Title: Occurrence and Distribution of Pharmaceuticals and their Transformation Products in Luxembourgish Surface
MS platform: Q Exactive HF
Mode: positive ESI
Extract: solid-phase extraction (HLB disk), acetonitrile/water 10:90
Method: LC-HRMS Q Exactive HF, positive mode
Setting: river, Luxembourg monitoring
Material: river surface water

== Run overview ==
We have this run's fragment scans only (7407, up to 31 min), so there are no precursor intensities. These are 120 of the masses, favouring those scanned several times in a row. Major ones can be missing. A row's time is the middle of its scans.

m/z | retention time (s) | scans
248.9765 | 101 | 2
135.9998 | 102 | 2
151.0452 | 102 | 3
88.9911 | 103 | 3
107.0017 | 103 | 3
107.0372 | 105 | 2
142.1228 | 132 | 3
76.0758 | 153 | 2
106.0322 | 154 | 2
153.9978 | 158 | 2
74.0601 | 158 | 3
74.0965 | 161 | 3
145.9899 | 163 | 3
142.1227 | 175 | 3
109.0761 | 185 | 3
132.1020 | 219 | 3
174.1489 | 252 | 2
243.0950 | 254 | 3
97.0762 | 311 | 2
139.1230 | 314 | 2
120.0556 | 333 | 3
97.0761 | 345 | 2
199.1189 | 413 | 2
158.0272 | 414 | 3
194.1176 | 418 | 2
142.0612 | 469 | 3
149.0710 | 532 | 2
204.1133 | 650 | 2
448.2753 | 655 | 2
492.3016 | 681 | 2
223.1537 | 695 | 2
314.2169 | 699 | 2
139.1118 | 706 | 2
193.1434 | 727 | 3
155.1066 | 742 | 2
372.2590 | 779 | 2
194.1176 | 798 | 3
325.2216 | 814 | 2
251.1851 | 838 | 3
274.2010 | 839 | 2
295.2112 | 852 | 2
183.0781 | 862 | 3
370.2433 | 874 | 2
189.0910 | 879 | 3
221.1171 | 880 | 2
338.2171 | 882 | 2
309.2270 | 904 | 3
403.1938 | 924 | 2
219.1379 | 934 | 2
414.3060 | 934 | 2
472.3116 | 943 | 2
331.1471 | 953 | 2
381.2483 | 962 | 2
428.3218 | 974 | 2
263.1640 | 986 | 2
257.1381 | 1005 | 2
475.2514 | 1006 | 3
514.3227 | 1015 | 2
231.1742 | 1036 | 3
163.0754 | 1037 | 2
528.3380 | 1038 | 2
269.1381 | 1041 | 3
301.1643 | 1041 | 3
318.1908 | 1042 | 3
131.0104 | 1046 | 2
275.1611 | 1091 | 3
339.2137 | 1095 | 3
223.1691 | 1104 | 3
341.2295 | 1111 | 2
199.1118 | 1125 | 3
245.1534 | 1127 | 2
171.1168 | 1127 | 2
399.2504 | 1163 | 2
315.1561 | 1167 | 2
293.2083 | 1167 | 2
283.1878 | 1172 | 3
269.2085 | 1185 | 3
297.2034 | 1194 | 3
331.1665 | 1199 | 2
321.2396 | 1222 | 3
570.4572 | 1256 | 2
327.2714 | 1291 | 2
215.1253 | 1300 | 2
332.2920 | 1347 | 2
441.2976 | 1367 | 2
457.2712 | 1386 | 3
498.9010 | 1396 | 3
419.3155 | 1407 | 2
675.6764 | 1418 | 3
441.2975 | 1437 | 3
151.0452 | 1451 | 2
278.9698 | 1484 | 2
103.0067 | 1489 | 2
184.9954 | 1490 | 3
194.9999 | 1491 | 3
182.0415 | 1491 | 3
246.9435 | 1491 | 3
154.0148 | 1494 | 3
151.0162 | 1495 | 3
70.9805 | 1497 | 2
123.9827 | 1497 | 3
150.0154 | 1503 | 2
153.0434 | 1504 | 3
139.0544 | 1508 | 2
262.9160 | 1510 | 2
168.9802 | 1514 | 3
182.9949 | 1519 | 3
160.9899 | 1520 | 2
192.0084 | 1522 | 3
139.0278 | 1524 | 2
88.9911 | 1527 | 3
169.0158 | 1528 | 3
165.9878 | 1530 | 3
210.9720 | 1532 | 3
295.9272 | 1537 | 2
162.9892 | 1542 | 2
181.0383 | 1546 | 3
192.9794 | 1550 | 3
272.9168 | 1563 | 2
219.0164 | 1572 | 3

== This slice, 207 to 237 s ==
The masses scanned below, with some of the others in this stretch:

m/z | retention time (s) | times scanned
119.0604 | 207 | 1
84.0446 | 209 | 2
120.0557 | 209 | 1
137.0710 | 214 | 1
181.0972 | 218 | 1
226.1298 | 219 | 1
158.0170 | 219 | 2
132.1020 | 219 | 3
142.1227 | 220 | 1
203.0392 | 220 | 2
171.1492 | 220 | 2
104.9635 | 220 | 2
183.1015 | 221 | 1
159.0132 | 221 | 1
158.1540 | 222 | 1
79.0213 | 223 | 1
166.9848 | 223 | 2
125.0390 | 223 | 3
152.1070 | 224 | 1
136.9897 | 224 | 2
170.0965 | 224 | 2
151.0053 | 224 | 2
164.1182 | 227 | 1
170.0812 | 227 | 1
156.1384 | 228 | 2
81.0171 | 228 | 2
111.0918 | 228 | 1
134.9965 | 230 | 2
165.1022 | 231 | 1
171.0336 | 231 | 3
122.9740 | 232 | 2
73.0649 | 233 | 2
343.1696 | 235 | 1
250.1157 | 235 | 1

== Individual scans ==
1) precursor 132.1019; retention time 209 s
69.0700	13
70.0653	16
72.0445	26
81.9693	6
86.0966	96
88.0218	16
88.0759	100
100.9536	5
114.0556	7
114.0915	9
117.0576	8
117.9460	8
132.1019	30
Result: Ion C6H14NO2+, likely [M+H]+ of C6H13NO2; structure open.
Fragment ions:
  69.0700 = C5H9+
  70.0653 = C4H8N+
  72.0445 = C3H6NO+
  86.0966 = C5H12N+
  88.0759 = C4H10NO+
  114.0915 = C6H12NO+
  132.1019 = C6H14NO2+ precursor

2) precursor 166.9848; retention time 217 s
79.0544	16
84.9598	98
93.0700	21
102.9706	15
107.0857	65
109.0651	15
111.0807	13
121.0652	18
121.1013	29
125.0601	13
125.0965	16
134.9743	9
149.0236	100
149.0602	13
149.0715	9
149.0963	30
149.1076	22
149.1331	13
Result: Unknown.

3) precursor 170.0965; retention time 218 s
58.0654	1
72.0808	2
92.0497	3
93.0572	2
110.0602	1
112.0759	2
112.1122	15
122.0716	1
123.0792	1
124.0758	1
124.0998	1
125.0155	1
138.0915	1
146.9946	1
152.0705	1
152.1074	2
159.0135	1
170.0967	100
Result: The ion is C12H12N+.

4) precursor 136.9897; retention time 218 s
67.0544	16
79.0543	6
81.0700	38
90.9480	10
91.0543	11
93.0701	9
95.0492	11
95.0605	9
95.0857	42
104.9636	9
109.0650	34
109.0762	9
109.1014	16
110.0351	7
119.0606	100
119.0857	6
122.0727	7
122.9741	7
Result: Likely iron adduct ion: FeC2H9O3+. This scan alone may not settle the call.

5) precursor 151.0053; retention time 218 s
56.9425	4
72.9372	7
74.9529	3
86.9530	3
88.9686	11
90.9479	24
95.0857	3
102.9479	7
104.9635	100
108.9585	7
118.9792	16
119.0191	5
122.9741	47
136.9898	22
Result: Likely inorganic or metal-containing ion.

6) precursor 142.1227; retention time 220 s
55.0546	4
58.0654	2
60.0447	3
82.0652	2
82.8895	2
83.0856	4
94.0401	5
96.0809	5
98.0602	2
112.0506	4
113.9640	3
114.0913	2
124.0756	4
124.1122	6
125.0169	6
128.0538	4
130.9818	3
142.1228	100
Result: The ion is C8H16NO+.
Fragment ions:
  55.0546 = C4H7+
  58.0654 = C3H8N+
  60.0447 = C2H6NO+
  82.0652 = C5H8N+
  83.0856 = C6H11+
  96.0809 = C6H10N+
  98.0602 = C5H8NO+
  114.0913 = C6H12NO+
  124.1122 = C8H14N+
  142.1228 = C8H16NO+ precursor
Structure candidates, most likely first:
  Pregabalin, CC(C)CC(CN)CC(=O)O as [M+H-H2O]+: 0.21
  1-azabicyclo[3.2.1]octan-5-ylmethanol, OCC12CCCN(CC1)C2 as [M+H]+: 0.05
  Laburnine, OCC1CCN2CCCC12 as [M+H]+: 0.04
  something else: 0.70

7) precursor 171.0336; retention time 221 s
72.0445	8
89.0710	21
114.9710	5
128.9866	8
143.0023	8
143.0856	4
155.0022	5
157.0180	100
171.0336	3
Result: Likely calcium adduct ion: CaC7H10NNa+.

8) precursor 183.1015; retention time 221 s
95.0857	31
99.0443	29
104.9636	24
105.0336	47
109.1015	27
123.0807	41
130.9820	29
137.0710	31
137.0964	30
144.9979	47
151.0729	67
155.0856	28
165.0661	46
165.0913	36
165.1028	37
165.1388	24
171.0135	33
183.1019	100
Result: Ion C10H15O3+, likely [M+H]+ of C10H14O3; structure open.

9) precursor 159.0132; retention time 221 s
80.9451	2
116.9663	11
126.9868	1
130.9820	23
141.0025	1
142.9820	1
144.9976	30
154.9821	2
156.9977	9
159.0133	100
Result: Likely inorganic or metal-containing ion. This scan alone may not settle the call.

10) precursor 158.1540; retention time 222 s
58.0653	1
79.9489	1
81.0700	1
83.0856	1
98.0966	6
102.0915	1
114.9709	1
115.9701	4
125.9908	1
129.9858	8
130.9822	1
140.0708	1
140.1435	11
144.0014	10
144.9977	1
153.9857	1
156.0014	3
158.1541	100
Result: Ion C9H20NO+, likely [M+H]+ of C9H19NO; structure open.

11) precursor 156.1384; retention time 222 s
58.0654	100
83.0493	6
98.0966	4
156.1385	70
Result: Tentatively Triacetonamine, CC1(C)CC(=O)CC(C)(C)N1 or a related isomer (C9H17NO, [M+H]+). Class: Piperidines.
Fragment ions:
  58.0654 = C3H8N+
  83.0493 = C5H7O+
  98.0966 = C6H12N+
  156.1385 = C9H18NO+ precursor
Structure candidates for C9H17NO [M+H]+, most likely first:
  Triacetonamine, CC1(C)CC(=O)CC(C)(C)N1: 0.42
  something else: 0.58

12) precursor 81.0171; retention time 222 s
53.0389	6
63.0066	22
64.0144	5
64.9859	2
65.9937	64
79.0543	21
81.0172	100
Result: Losses from the precursor: H2O to 63.0066.

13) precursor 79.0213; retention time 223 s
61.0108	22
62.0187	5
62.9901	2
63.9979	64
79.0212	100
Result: [M+H]+ of C2H6OS: Dimethyl sulfoxide, C[S+](C)[O-].
Fragment ions:
  61.0108 = C2H5S+
  79.0212 = C2H7OS+ precursor
Structure candidates for C2H6OS [M+H]+, most likely first:
  Dimethyl sulfoxide, C[S+](C)[O-]: 0.90
  something else: 0.10

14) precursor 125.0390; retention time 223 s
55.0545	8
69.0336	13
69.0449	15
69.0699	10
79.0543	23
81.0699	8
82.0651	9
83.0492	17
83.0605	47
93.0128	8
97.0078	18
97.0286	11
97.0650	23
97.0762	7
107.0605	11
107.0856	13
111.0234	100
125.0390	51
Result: Losses from the precursor: C2H4 to 97.0078.

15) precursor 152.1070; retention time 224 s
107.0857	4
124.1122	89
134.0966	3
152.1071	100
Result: The ion is C9H14NO+.
Fragment ions:
  124.1122 = C8H14N+
  152.1071 = C9H14NO+ precursor

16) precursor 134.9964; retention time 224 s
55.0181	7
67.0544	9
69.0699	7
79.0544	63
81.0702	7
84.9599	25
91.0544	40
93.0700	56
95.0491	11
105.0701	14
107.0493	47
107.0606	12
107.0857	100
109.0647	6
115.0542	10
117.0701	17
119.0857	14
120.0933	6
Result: By mass alone: 55.0181 C3H3O+.

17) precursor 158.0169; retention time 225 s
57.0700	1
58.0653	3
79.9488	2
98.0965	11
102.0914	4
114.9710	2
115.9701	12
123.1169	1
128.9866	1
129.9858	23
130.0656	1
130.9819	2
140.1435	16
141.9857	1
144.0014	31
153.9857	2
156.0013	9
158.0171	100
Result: Likely metal adduct ion.

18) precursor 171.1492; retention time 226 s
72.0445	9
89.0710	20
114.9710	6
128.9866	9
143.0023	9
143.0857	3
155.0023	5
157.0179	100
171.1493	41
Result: Best ion formula, uncertain: C9H19N2O+. Some main peaks are unassigned, so the spectrum may be mixed.

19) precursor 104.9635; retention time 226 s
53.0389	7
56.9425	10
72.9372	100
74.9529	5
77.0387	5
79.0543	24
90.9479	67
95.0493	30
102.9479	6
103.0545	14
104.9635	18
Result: Likely iron adduct ion: FeCH5O2+.

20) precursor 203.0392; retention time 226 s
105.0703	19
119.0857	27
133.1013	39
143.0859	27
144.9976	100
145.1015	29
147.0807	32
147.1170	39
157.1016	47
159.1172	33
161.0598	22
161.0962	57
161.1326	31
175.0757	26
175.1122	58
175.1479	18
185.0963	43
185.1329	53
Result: By mass alone: 105.0703 C8H9+.

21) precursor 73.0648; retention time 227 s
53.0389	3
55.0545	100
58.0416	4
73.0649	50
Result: Ion C4H9O+, likely [M+H]+ of C4H8O; structure open. Class: Organooxygen compounds.
Fragment ions:
  55.0545 = C4H7+
  73.0649 = C4H9O+ precursor
Structure candidates for C4H8O [M+H]+, most likely first:
  Butanone, CCC(C)=O: 0.47
  2-methylpropanal, CC(C)C=O: 0.11
  something else: 0.42

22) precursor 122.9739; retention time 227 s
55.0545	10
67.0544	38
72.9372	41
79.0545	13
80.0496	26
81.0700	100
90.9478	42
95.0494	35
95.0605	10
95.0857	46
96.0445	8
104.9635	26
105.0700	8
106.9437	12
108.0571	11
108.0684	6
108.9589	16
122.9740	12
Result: Losses from the precursor: H2O to 104.9635, CH4O to 90.9478.

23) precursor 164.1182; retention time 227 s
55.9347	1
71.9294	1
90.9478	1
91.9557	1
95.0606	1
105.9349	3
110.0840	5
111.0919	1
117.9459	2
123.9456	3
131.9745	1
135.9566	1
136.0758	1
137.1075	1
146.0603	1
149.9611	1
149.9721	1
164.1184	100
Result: Best ion formula, uncertain: C9H14N3+.

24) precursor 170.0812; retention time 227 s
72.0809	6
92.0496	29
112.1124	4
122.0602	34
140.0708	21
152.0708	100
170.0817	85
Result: [M+H]+ of C8H11NO3, probably (3,4-dimethoxy-2-pyridinyl)methanol, COc1ccnc(CO)c1OC. Class: Pyridines and derivatives.
Fragment ions:
  72.0809 = C4H10N+
  92.0496 = C6H6N+
  122.0602 = C7H8NO+
  140.0708 = C7H10NO2+
  152.0708 = C8H10NO2+
  170.0817 = C8H12NO3+ precursor
Structure candidates for C8H11NO3 [M+H]+, most likely first:
  (3,4-dimethoxy-2-pyridinyl)methanol, COc1ccnc(CO)c1OC: 0.71
  something else: 0.29

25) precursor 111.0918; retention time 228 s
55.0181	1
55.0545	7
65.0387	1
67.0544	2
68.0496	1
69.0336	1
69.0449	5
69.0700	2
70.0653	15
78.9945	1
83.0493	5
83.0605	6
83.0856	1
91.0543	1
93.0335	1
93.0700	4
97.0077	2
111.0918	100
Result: The ion is C6H11N2+.
Fragment ions:
  55.0545 = C4H7+
  65.0387 = C5H5+
  67.0544 = C5H7+
  68.0496 = C4H6N+
  69.0449 = C3H5N2+
  69.0700 = C5H9+
  70.0653 = C4H8N+
  83.0605 = C4H7N2+
  111.0918 = C6H11N2+ precursor

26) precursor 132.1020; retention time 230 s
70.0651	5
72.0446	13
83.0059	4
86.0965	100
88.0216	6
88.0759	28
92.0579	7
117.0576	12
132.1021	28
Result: Ion C6H14NO2+, likely [M+H]+ of C6H13NO2; structure open.
Fragment ions:
  70.0651 = C4H8N+
  72.0446 = C3H6NO+
  86.0965 = C5H12N+
  88.0759 = C4H10NO+
  132.1021 = C6H14NO2+ precursor

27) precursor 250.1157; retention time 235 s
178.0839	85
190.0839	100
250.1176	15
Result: Tentative formulas, best first: C10H17N3NaO3+ 0.14.

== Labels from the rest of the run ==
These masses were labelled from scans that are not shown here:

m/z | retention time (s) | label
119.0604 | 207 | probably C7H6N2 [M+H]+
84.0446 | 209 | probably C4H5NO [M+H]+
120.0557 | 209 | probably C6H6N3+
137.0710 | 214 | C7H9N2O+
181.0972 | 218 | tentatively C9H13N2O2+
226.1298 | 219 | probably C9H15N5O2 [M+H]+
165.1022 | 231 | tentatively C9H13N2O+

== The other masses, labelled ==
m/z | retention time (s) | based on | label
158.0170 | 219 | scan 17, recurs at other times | probably a metal adduct ion (perhaps background, or a peak's tail)
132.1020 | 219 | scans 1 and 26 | probably C6H13NO2 [M+H]+
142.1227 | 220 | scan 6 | C8H16NO+
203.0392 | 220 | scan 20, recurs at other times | unknown (perhaps background, or a peak's tail)
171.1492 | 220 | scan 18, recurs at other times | tentatively C9H19N2O+ (the spectrum may be mixed) (perhaps background, or a peak's tail)
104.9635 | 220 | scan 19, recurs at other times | probably an iron adduct ion (perhaps background, or a peak's tail)
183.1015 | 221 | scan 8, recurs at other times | probably C10H14O3 [M+H]+ (perhaps background, or a peak's tail)
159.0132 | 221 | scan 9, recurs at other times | probably an inorganic or metal-containing ion (perhaps background, or a peak's tail)
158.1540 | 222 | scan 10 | probably C9H19NO [M+H]+
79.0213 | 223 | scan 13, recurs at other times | Dimethyl sulfoxide, C2H6OS [M+H]+, usually a lab contaminant (perhaps background, or a peak's tail)
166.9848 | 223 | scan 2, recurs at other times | unknown (perhaps background, or a peak's tail)
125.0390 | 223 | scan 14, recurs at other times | unknown (perhaps background, or a peak's tail)
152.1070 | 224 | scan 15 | C9H14NO+
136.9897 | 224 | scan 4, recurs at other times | probably an iron adduct ion (perhaps background, or a peak's tail)
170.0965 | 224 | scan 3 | probably C12H12N+
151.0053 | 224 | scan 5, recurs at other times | probably an inorganic or metal-containing ion (perhaps background, or a peak's tail)
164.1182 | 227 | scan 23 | tentatively C9H14N3+
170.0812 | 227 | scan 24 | likely (3,4-dimethoxy-2-pyridinyl)methanol, C8H11NO3 [M+H]+
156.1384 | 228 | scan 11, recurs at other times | tentatively Triacetonamine or an isomer, C9H17NO [M+H]+, usually a lab contaminant (perhaps background, or a peak's tail)
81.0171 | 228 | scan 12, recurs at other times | unknown (perhaps background, or a peak's tail)
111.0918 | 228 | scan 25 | C6H11N2+
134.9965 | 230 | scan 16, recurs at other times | unknown (perhaps background, or a peak's tail)
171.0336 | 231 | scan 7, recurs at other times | probably a calcium adduct ion (perhaps background, or a peak's tail)
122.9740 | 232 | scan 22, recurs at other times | unknown (perhaps background, or a peak's tail)
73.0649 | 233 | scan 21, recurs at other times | probably C4H8O [M+H]+ (perhaps background, or a peak's tail)
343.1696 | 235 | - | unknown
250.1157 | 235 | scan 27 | unknown